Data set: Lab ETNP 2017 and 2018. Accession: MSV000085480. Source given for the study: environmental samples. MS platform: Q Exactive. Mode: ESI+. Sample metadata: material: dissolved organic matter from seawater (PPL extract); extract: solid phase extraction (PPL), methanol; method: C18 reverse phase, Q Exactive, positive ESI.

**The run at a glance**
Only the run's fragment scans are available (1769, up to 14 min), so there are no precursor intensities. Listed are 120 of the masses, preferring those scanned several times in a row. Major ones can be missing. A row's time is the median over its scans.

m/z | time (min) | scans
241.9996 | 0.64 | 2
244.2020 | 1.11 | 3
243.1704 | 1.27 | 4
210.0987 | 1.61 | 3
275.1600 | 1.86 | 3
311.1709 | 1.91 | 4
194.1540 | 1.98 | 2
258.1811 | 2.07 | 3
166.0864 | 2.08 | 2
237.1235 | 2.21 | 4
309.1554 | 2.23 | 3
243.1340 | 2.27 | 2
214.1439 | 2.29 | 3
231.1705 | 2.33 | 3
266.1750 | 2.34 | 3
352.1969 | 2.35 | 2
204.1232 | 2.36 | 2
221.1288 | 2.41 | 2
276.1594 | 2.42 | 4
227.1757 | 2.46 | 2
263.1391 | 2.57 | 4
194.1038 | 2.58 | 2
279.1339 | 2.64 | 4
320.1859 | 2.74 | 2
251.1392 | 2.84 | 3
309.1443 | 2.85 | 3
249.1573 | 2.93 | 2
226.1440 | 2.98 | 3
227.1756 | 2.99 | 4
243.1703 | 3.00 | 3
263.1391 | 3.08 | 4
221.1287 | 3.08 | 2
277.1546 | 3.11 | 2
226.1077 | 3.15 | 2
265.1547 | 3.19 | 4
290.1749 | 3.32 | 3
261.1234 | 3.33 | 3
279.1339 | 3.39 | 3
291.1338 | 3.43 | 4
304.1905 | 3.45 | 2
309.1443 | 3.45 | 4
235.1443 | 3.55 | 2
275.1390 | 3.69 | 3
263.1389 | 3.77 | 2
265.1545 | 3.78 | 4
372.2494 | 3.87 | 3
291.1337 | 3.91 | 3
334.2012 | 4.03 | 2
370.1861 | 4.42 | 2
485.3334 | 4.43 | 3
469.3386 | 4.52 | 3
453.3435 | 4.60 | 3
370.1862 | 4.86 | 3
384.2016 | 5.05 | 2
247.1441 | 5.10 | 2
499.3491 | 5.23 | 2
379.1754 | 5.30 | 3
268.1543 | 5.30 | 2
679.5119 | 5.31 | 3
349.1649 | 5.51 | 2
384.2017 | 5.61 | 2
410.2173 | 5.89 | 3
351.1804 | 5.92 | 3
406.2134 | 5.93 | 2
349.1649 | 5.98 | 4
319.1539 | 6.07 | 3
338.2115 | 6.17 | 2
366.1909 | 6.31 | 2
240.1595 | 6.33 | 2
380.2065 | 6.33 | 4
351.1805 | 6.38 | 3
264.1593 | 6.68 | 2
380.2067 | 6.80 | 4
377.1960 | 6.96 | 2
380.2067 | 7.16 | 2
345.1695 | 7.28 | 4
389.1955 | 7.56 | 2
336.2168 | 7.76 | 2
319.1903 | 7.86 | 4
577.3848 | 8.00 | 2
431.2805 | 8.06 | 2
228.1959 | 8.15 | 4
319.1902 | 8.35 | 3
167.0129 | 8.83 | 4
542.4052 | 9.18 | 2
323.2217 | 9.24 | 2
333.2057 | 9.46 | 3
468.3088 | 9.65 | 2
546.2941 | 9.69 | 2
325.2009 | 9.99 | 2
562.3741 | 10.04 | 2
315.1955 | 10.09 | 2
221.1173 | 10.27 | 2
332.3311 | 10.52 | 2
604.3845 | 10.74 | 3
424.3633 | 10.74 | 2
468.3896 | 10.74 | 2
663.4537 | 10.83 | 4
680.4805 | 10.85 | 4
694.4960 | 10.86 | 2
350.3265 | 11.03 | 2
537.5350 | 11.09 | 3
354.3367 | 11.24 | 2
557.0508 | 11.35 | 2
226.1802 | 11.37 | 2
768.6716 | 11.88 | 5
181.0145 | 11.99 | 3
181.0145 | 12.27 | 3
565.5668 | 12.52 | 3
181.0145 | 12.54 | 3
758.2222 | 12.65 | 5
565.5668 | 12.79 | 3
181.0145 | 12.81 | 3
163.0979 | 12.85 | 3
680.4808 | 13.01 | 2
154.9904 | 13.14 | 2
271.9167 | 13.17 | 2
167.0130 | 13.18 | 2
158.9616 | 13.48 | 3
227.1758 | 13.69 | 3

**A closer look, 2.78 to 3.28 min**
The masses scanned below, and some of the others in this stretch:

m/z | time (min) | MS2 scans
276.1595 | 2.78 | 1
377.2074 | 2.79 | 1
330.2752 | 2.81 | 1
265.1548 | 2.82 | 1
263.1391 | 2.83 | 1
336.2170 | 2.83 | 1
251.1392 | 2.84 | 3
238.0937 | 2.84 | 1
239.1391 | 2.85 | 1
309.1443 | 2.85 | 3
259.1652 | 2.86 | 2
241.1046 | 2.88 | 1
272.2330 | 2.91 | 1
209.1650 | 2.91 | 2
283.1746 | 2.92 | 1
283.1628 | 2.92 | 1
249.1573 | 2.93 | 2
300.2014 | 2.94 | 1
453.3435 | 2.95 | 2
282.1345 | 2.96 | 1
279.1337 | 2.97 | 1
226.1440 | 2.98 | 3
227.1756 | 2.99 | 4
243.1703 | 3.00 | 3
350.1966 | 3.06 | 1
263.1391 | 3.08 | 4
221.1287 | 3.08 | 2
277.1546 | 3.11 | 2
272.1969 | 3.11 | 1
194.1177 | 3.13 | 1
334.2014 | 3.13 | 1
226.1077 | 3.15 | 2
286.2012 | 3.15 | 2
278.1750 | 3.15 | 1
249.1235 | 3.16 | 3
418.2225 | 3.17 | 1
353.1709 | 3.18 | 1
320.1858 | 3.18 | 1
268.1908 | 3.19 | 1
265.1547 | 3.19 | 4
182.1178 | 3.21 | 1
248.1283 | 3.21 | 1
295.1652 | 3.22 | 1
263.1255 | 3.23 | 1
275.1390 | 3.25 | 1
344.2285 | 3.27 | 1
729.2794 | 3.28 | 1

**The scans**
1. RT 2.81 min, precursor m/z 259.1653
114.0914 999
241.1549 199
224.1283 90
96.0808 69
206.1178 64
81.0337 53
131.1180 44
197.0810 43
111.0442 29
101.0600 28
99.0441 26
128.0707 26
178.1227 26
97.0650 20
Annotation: C12H23N2O4+; most likely C12H22N2O4 as [M+H]+. No structure assigned. Confidence 0.99.
Structure candidates for C12H22N2O4 [M+H]+, most likely first:
NC(=O)CCCCCNC(=O)CCCCC(=O)O (in silico) 15%
other 85%
Annotated peaks:
81.0337 = C5H5O+ (C7H18N2O3 lost)
96.0808 = C6H10N+ (C6H13NO4 lost)
114.0914 = C6H12NO+ (C6H11NO3 lost)
131.1180 = C6H15N2O+ (C6H8O3 lost)
206.1178 = C12H16NO2+ (2 H2O + NH3 lost)
224.1283 = C12H18NO3+ (H2O + NH3 lost)
241.1549 = C12H21N2O3+ (H2O lost)

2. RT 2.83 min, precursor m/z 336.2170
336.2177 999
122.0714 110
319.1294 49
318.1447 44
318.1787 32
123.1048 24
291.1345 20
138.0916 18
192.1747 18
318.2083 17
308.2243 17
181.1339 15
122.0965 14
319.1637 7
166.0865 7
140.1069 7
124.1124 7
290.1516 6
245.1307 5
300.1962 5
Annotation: By mass alone: 166.0865 C9H12NO2+, 140.1069 C8H14NO+, 138.0916 C8H12NO+, 124.1124 C8H14N+, 122.0965 C8H12N+, 122.0714 C6H8N3+. No confident formula. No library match.

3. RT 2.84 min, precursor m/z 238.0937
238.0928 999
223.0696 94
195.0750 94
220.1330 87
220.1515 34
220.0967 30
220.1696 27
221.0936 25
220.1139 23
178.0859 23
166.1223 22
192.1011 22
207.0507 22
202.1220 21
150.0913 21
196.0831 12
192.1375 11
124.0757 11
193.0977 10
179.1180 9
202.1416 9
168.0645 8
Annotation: Neutral losses: CH5N to 207.0507, C2H2O to 196.0831. No confident formula. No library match.

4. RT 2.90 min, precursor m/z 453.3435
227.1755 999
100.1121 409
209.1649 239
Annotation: The ion is C24H45N4O4+. Confidence 0.91.
Annotated peaks:
100.1121 = C6H14N+
209.1649 = C12H21N2O+
227.1755 = C12H23N2O2+

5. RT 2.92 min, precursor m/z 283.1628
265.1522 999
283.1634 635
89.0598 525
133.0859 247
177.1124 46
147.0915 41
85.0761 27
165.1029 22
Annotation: C12H24N2NaO4+; most likely C12H24N2O4 as [M+Na]+. No structure assigned. Confidence 0.88.
Annotated peaks:
89.0598 = C4H9O2+ (C8H15N2NaO2 lost)
133.0859 = C6H13O3+ (C6H11N2NaO lost)
147.0915 = C9H11N2+
177.1124 = C8H17O4+ (C4H7N2Na lost)
265.1522 = C12H22N2NaO3+ (H2O lost)
283.1634 = C12H24N2NaO4+ (precursor)

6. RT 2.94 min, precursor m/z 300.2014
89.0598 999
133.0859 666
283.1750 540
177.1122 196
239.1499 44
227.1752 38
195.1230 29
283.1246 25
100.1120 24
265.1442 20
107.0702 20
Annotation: C12H26O7, seen as [M+NH4]+; assigned to Hexaethylene glycol, OCCOCCOCCOCCOCCOCCO. Confidence 0.95.
Structure candidates for C12H26O7 [M+NH4]+, most likely first:
Hexaethylene glycol, OCCOCCOCCOCCOCCOCCO 95%
other 5%
Annotated peaks:
89.0598 = C4H9O2+ (piece *CCOCCO)
133.0859 = C6H13O3+ (piece *CCOCCOCCO)
239.1499 = C10H23O6+ (piece *OCCOCCOCCOCCOCCO)
283.1750 = C12H27O7+ (NH3 lost)

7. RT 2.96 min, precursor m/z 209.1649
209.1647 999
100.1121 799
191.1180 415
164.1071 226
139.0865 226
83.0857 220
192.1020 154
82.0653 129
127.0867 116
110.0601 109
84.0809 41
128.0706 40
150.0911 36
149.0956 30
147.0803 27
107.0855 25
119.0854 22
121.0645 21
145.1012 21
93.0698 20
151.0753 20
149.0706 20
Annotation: The ion is C12H21N2O+. Confidence 0.96.
Annotated peaks:
82.0653 = C5H8N+ (C7H13NO lost)
83.0857 = C6H11+ (C6H10N2O lost)
84.0809 = C5H10N+ (C7H11NO lost)
100.1121 = C6H14N+ (C6H7NO lost)
110.0601 = C6H8NO+ (C6H13N lost)
127.0867 = C6H11N2O+ (C6H10 lost)
139.0865 = C7H11N2O+ (C5H10 lost)
150.0911 = C9H12NO+ (C3H9N lost)
164.1071 = C10H14NO+ (C2H7N lost)
209.1647 = C12H21N2O+ (precursor)

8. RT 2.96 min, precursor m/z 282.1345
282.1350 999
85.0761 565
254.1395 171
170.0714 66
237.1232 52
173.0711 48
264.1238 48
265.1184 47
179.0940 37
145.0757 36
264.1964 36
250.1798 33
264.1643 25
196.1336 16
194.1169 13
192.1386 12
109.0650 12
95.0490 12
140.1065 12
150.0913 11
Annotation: Neutral losses: CO to 254.1395. By mass alone: 170.0714 C10H8N3+, 145.0757 C9H9N2+, 85.0761 C4H9N2+. No confident formula. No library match.

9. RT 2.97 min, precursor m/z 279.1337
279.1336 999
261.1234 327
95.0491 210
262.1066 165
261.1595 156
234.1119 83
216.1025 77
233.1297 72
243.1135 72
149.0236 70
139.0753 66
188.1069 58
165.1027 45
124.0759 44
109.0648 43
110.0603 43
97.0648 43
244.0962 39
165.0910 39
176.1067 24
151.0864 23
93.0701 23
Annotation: Ion formula probably C14H19N2O4+. Confidence 0.85.
Annotated peaks:
93.0701 = C7H9+ (C7H10N2O4 lost)
95.0491 = C6H7O+ (C8H12N2O3 lost)
97.0648 = C6H9O+ (C8H10N2O3 lost)
109.0648 = C7H9O+ (C7H10N2O3 lost)
110.0603 = C6H8NO+ (C8H11NO3 lost)
124.0759 = C7H10NO+ (C7H9NO3 lost)
139.0753 = C8H11O2+ (C6H8N2O2 lost)
149.0236 = C8H5O3+ (C6H14N2O lost)
151.0864 = C8H11N2O+ (C6H8O3 lost)
165.0910 = C10H13O2+ (C4H6N2O2 lost)
165.1027 = C9H13N2O+ (C5H6O3 lost)
176.1067 = C11H14NO+ (C3H5NO3 lost)
188.1069 = C12H14NO+ (C2H5NO3 lost)
216.1025 = C13H14NO2+ (CH5NO2 lost)
234.1119 = C13H16NO3+ (CH3NO lost)
243.1135 = C14H15N2O2+ (2 H2O lost)
244.0962 = C14H14NO3+ (H2O + NH3 lost)
261.1234 = C14H17N2O3+ (H2O lost)
262.1066 = C14H16NO4+ (NH3 lost)
279.1336 = C14H19N2O4+ (precursor)

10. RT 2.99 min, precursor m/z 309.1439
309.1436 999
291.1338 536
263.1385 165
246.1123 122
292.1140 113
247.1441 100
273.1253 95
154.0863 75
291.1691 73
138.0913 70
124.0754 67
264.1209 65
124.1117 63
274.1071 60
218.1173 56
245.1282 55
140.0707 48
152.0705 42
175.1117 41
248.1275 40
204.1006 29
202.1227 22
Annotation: The ion is C15H21N2O5+. Confidence 0.99.
Annotated peaks:
124.0754 = C7H10NO+ (C8H11NO4 lost)
124.1117 = C8H14N+ (C7H7NO5 lost)
138.0913 = C8H12NO+ (C7H9NO4 lost)
140.0707 = C7H10NO2+ (C8H11NO3 lost)
152.0705 = C8H10NO2+ (C7H11NO3 lost)
154.0863 = C8H12NO2+ (C7H9NO3 lost)
175.1117 = C12H15O+ (C3H6N2O4 lost)
202.1227 = C13H16NO+ (C2H5NO4 lost)
218.1173 = C13H16NO2+ (C2H5NO3 lost)
245.1282 = C14H17N2O2+ (CH2O2 + H2O lost)
246.1123 = C14H16NO3+ (CH5NO2 lost)
247.1441 = C14H19N2O2+ (CH2O3 lost)
248.1275 = C14H18NO3+ (CH3NO2 lost)
263.1385 = C14H19N2O3+ (CH2O2 lost)
274.1071 = C15H16NO4+ (H2O + NH3 lost)
291.1338 = C15H19N2O4+ (H2O lost)
309.1436 = C15H21N2O5+ (precursor)

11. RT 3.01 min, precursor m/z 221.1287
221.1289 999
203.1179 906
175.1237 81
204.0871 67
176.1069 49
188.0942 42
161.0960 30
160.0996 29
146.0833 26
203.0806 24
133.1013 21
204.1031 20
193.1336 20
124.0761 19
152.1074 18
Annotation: C12H17N2O2+; most likely C12H16N2O2 as [M+H]+. No structure assigned. Confidence 0.79.
Annotated peaks:
175.1237 = C11H15N2+ (CH2O2 lost)
176.1069 = C11H14NO+ (CH3NO lost)
203.1179 = C12H15N2O+ (H2O lost)
221.1289 = C12H17N2O2+ (precursor)

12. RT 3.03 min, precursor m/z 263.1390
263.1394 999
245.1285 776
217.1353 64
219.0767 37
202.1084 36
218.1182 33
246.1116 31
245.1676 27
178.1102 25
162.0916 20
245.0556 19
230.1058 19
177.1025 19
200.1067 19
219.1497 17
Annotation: The ion is C14H19N2O3+. Confidence 1.00.
Annotated peaks:
218.1182 = C13H16NO2+ (CH3NO lost)
219.0767 = C11H11N2O3+ (C3H8 lost)
245.1285 = C14H17N2O2+ (H2O lost)
246.1116 = C14H16NO3+ (NH3 lost)
263.1394 = C14H19N2O3+ (precursor)

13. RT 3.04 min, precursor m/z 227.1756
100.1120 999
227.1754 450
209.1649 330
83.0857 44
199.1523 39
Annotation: The ion is C12H23N2O2+. Confidence 1.00.
Annotated peaks:
83.0857 = C6H11+ (C6H12N2O2 lost)
100.1120 = C6H14N+ (C6H9NO2 lost)
209.1649 = C12H21N2O+ (H2O lost)
227.1754 = C12H23N2O2+ (precursor)

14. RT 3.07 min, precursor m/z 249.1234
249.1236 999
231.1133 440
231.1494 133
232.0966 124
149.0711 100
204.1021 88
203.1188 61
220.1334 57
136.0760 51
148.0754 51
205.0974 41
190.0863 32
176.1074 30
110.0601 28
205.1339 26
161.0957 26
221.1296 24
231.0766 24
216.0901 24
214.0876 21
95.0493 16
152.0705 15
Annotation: The ion is C13H17N2O3+. Confidence 1.00.
Annotated peaks:
110.0601 = C6H8NO+ (C7H9NO2 lost)
136.0760 = C8H10NO+ (C5H7NO2 lost)
148.0754 = C9H10NO+ (C4H7NO2 lost)
149.0711 = C8H9N2O+ (C5H8O2 lost)
161.0957 = C11H13O+ (C2H4N2O2 lost)
176.1074 = C11H14NO+ (C2H3NO2 lost)
190.0863 = C11H12NO2+ (C2H5NO lost)
203.1188 = C12H15N2O+ (CH2O2 lost)
204.1021 = C12H14NO2+ (CH3NO lost)
205.0974 = C11H13N2O2+ (C2H4O lost)
205.1339 = C12H17N2O+ (CO2 lost)
231.1133 = C13H15N2O2+ (H2O lost)
232.0966 = C13H14NO3+ (NH3 lost)
249.1236 = C13H17N2O3+ (precursor)

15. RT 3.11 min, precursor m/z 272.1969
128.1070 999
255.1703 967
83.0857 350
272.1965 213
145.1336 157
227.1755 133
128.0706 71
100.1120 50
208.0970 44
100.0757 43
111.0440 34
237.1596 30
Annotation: The ion is C13H26N3O3+. Confidence 0.96.
Annotated peaks:
83.0857 = C6H11+ (C7H15N3O3 lost)
100.0757 = C5H10NO+ (C8H16N2O2 lost)
100.1120 = C6H14N+ (C7H12N2O3 lost)
128.0706 = C6H10NO2+ (C7H16N2O lost)
128.1070 = C7H14NO+ (C6H12N2O2 lost)
145.1336 = C7H17N2O+ (C6H9NO2 lost)
227.1755 = C12H23N2O2+ (CH3NO lost)
255.1703 = C13H23N2O3+ (NH3 lost)
272.1965 = C13H26N3O3+ (precursor)

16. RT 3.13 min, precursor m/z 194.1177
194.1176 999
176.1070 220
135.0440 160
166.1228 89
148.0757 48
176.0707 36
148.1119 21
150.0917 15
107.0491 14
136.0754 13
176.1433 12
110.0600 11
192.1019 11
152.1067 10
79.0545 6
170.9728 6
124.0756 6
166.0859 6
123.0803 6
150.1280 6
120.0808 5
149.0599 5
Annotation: C11H16NO2+; most likely C11H15NO2 as [M+H]+. No structure assigned. Confidence 0.80.
Structure candidates for C11H15NO2 [M+H]+, most likely first:
2-phenyl-2-(propylamino)acetic acid, CCCNC(C(=O)O)c1ccccc1 6%
2-phenyl-2-(trimethylazaniumyl)acetate, C[N+](C)(C)C(C(=O)[O-])c1ccccc1 6%
other 88%
Annotated peaks:
107.0491 = C7H7O+ (C4H9NO lost)
110.0600 = C6H8NO+ (C5H8O lost)
135.0440 = C8H7O2+ (C3H9N lost)
136.0754 = C8H10NO+ (C3H6O lost)
148.0757 = C9H10NO+ (C2H6O lost)
148.1119 = C10H14N+ (CH2O2 lost)
150.0917 = C9H12NO+ (C2H4O lost)
152.1067 = C9H14NO+ (C2H2O lost)
166.1228 = C10H16NO+ (CO lost)
176.1070 = C11H14NO+ (H2O lost)
194.1176 = C11H16NO2+ (precursor)

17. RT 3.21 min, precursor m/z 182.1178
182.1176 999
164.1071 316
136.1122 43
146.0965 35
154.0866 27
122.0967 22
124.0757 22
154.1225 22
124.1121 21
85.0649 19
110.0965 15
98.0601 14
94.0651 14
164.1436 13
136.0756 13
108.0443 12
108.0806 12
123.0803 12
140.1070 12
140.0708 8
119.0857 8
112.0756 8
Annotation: C10H16NO2+; most likely C10H15NO2 as [M+H]+. No structure assigned. Confidence 0.86.
Annotated peaks:
85.0649 = C5H9O+ (C5H7NO lost)
94.0651 = C6H8N+ (C4H8O2 lost)
98.0601 = C5H8NO+ (C5H8O lost)
110.0965 = C7H12N+ (C3H4O2 lost)
122.0967 = C8H12N+ (C2H4O2 lost)
124.0757 = C7H10NO+ (C3H6O lost)
124.1121 = C8H14N+ (C2H2O2 lost)
136.0756 = C8H10NO+ (C2H6O lost)
136.1122 = C9H14N+ (CH2O2 lost)
146.0965 = C10H12N+ (2 H2O lost)
154.0866 = C8H12NO2+ (C2H4 lost)
154.1225 = C9H16NO+ (CO lost)
164.1071 = C10H14NO+ (H2O lost)
182.1176 = C10H16NO2+ (precursor)

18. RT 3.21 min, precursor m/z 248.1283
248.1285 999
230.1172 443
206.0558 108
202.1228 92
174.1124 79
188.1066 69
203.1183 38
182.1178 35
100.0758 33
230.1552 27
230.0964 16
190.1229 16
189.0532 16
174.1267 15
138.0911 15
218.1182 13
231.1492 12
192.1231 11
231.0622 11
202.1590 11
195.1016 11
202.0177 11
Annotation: The ion is C14H18NO3+. Confidence 1.00.
Annotated peaks:
100.0758 = C5H10NO+ (C9H8O2 lost)
182.1178 = C10H16NO2+ (C4H2O lost)
188.1066 = C12H14NO+ (C2H4O2 lost)
202.1228 = C13H16NO+ (CH2O2 lost)
230.1172 = C14H16NO2+ (H2O lost)
248.1285 = C14H18NO3+ (precursor)

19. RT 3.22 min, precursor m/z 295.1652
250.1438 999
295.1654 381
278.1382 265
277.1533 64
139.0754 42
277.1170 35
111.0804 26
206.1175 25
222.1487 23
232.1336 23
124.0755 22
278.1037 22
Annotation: The ion is C15H23N2O4+. Confidence 0.99.
Annotated peaks:
139.0754 = C8H11O2+ (C7H12N2O2 lost)
250.1438 = C14H20NO3+ (CH3NO lost)
278.1382 = C15H20NO4+ (NH3 lost)
295.1654 = C15H23N2O4+ (precursor)

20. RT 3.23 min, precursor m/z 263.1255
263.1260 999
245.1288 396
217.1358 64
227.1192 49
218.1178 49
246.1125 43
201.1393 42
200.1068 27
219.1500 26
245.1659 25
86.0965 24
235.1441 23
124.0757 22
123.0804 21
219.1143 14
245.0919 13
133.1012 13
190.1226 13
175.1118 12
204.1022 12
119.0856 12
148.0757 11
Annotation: The ion is C13H20NaO4+. This ion alone may not settle the call.

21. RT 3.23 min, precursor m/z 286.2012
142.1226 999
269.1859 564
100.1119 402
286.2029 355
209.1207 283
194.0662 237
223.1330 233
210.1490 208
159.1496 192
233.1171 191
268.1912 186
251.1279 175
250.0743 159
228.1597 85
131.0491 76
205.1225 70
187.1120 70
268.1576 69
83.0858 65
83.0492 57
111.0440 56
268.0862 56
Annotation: The ion is C15H28NO4+. Confidence 0.99.
Annotated peaks:
83.0492 = C5H7O+
83.0858 = C6H11+
100.1119 = C6H14N+ (C9H14O4 lost)
111.0440 = C6H7O2+ (C9H21NO2 lost)
131.0491 = C9H7O+
142.1226 = C8H16NO+ (C7H12O3 lost)
187.1120 = C13H15O+
205.1225 = C13H17O2+
210.1490 = C12H20NO2+ (C3H8O2 lost)
223.1330 = C13H19O3+
228.1597 = C12H22NO3+ (C3H6O lost)
268.1912 = C15H26NO3+ (H2O lost)
286.2029 = C15H28NO4+ (precursor)

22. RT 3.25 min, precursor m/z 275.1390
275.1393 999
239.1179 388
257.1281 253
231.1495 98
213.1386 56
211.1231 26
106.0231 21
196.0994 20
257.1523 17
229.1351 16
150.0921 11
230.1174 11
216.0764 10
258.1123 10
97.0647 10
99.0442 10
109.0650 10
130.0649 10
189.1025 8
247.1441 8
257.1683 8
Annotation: The ion is C15H19N2O3+. Confidence 0.98.
Annotated peaks:
211.1231 = C14H15N2+ (CH2O2 + H2O lost)
213.1386 = C14H17N2+ (CH2O3 lost)
231.1495 = C14H19N2O+ (CO2 lost)
239.1179 = C15H15N2O+ (2 H2O lost)
257.1281 = C15H17N2O2+ (H2O lost)
275.1393 = C15H19N2O3+ (precursor)

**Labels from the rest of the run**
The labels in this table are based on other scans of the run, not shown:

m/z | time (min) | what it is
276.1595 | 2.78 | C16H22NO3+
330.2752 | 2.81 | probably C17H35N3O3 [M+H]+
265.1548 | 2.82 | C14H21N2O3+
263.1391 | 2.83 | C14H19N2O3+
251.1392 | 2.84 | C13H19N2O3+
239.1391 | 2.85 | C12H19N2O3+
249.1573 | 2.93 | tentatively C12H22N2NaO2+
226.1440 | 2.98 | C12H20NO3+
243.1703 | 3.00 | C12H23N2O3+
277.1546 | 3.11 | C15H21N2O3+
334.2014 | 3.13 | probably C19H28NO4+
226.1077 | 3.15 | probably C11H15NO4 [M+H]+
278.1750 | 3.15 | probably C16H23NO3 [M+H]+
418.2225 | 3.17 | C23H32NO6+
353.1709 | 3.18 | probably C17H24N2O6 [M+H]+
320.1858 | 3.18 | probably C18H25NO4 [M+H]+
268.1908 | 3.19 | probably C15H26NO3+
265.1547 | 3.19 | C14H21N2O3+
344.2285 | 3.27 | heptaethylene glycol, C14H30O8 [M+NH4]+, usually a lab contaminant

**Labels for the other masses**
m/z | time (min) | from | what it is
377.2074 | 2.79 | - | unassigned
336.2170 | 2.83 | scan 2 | unassigned
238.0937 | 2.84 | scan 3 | unassigned
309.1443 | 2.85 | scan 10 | C15H21N2O5+
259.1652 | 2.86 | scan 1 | probably C12H22N2O4 [M+H]+
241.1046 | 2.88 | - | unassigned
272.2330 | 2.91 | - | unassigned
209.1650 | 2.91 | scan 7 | C12H21N2O+
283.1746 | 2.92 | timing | probably [M+H]+ of the molecule that gives 300.2014 (Hexaethylene glycol), usually a lab contaminant
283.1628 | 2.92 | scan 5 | probably C12H24N2O4 [M+Na]+
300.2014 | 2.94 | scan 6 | Hexaethylene glycol, C12H26O7 [M+NH4]+, usually a lab contaminant
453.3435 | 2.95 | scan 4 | C24H45N4O4+
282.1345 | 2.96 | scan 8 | unassigned
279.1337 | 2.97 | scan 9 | tentatively C14H19N2O4+
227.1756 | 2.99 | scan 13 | C12H23N2O2+
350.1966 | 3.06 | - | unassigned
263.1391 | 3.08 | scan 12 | C14H19N2O3+
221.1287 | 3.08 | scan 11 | probably C12H16N2O2 [M+H]+
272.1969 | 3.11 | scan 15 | C13H26N3O3+
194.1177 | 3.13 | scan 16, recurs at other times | probably C11H15NO2 [M+H]+ (perhaps background, or a peak's tail)
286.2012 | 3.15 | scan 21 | C15H28NO4+
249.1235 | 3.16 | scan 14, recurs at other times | C13H17N2O3+ (perhaps background, or a peak's tail)
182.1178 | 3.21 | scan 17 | probably C10H15NO2 [M+H]+
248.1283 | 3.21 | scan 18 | C14H18NO3+
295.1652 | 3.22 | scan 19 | C15H23N2O4+
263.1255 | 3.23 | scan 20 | probably C13H20NaO4+
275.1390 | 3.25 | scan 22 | C15H19N2O3+
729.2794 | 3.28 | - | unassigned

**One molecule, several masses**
- At 2.94 min, 2 masses probably come from one molecule, Hexaethylene glycol (C12H26O7), usually a lab contaminant: 300.2014 [M+NH4]+ and 283.1746 [M+H]+.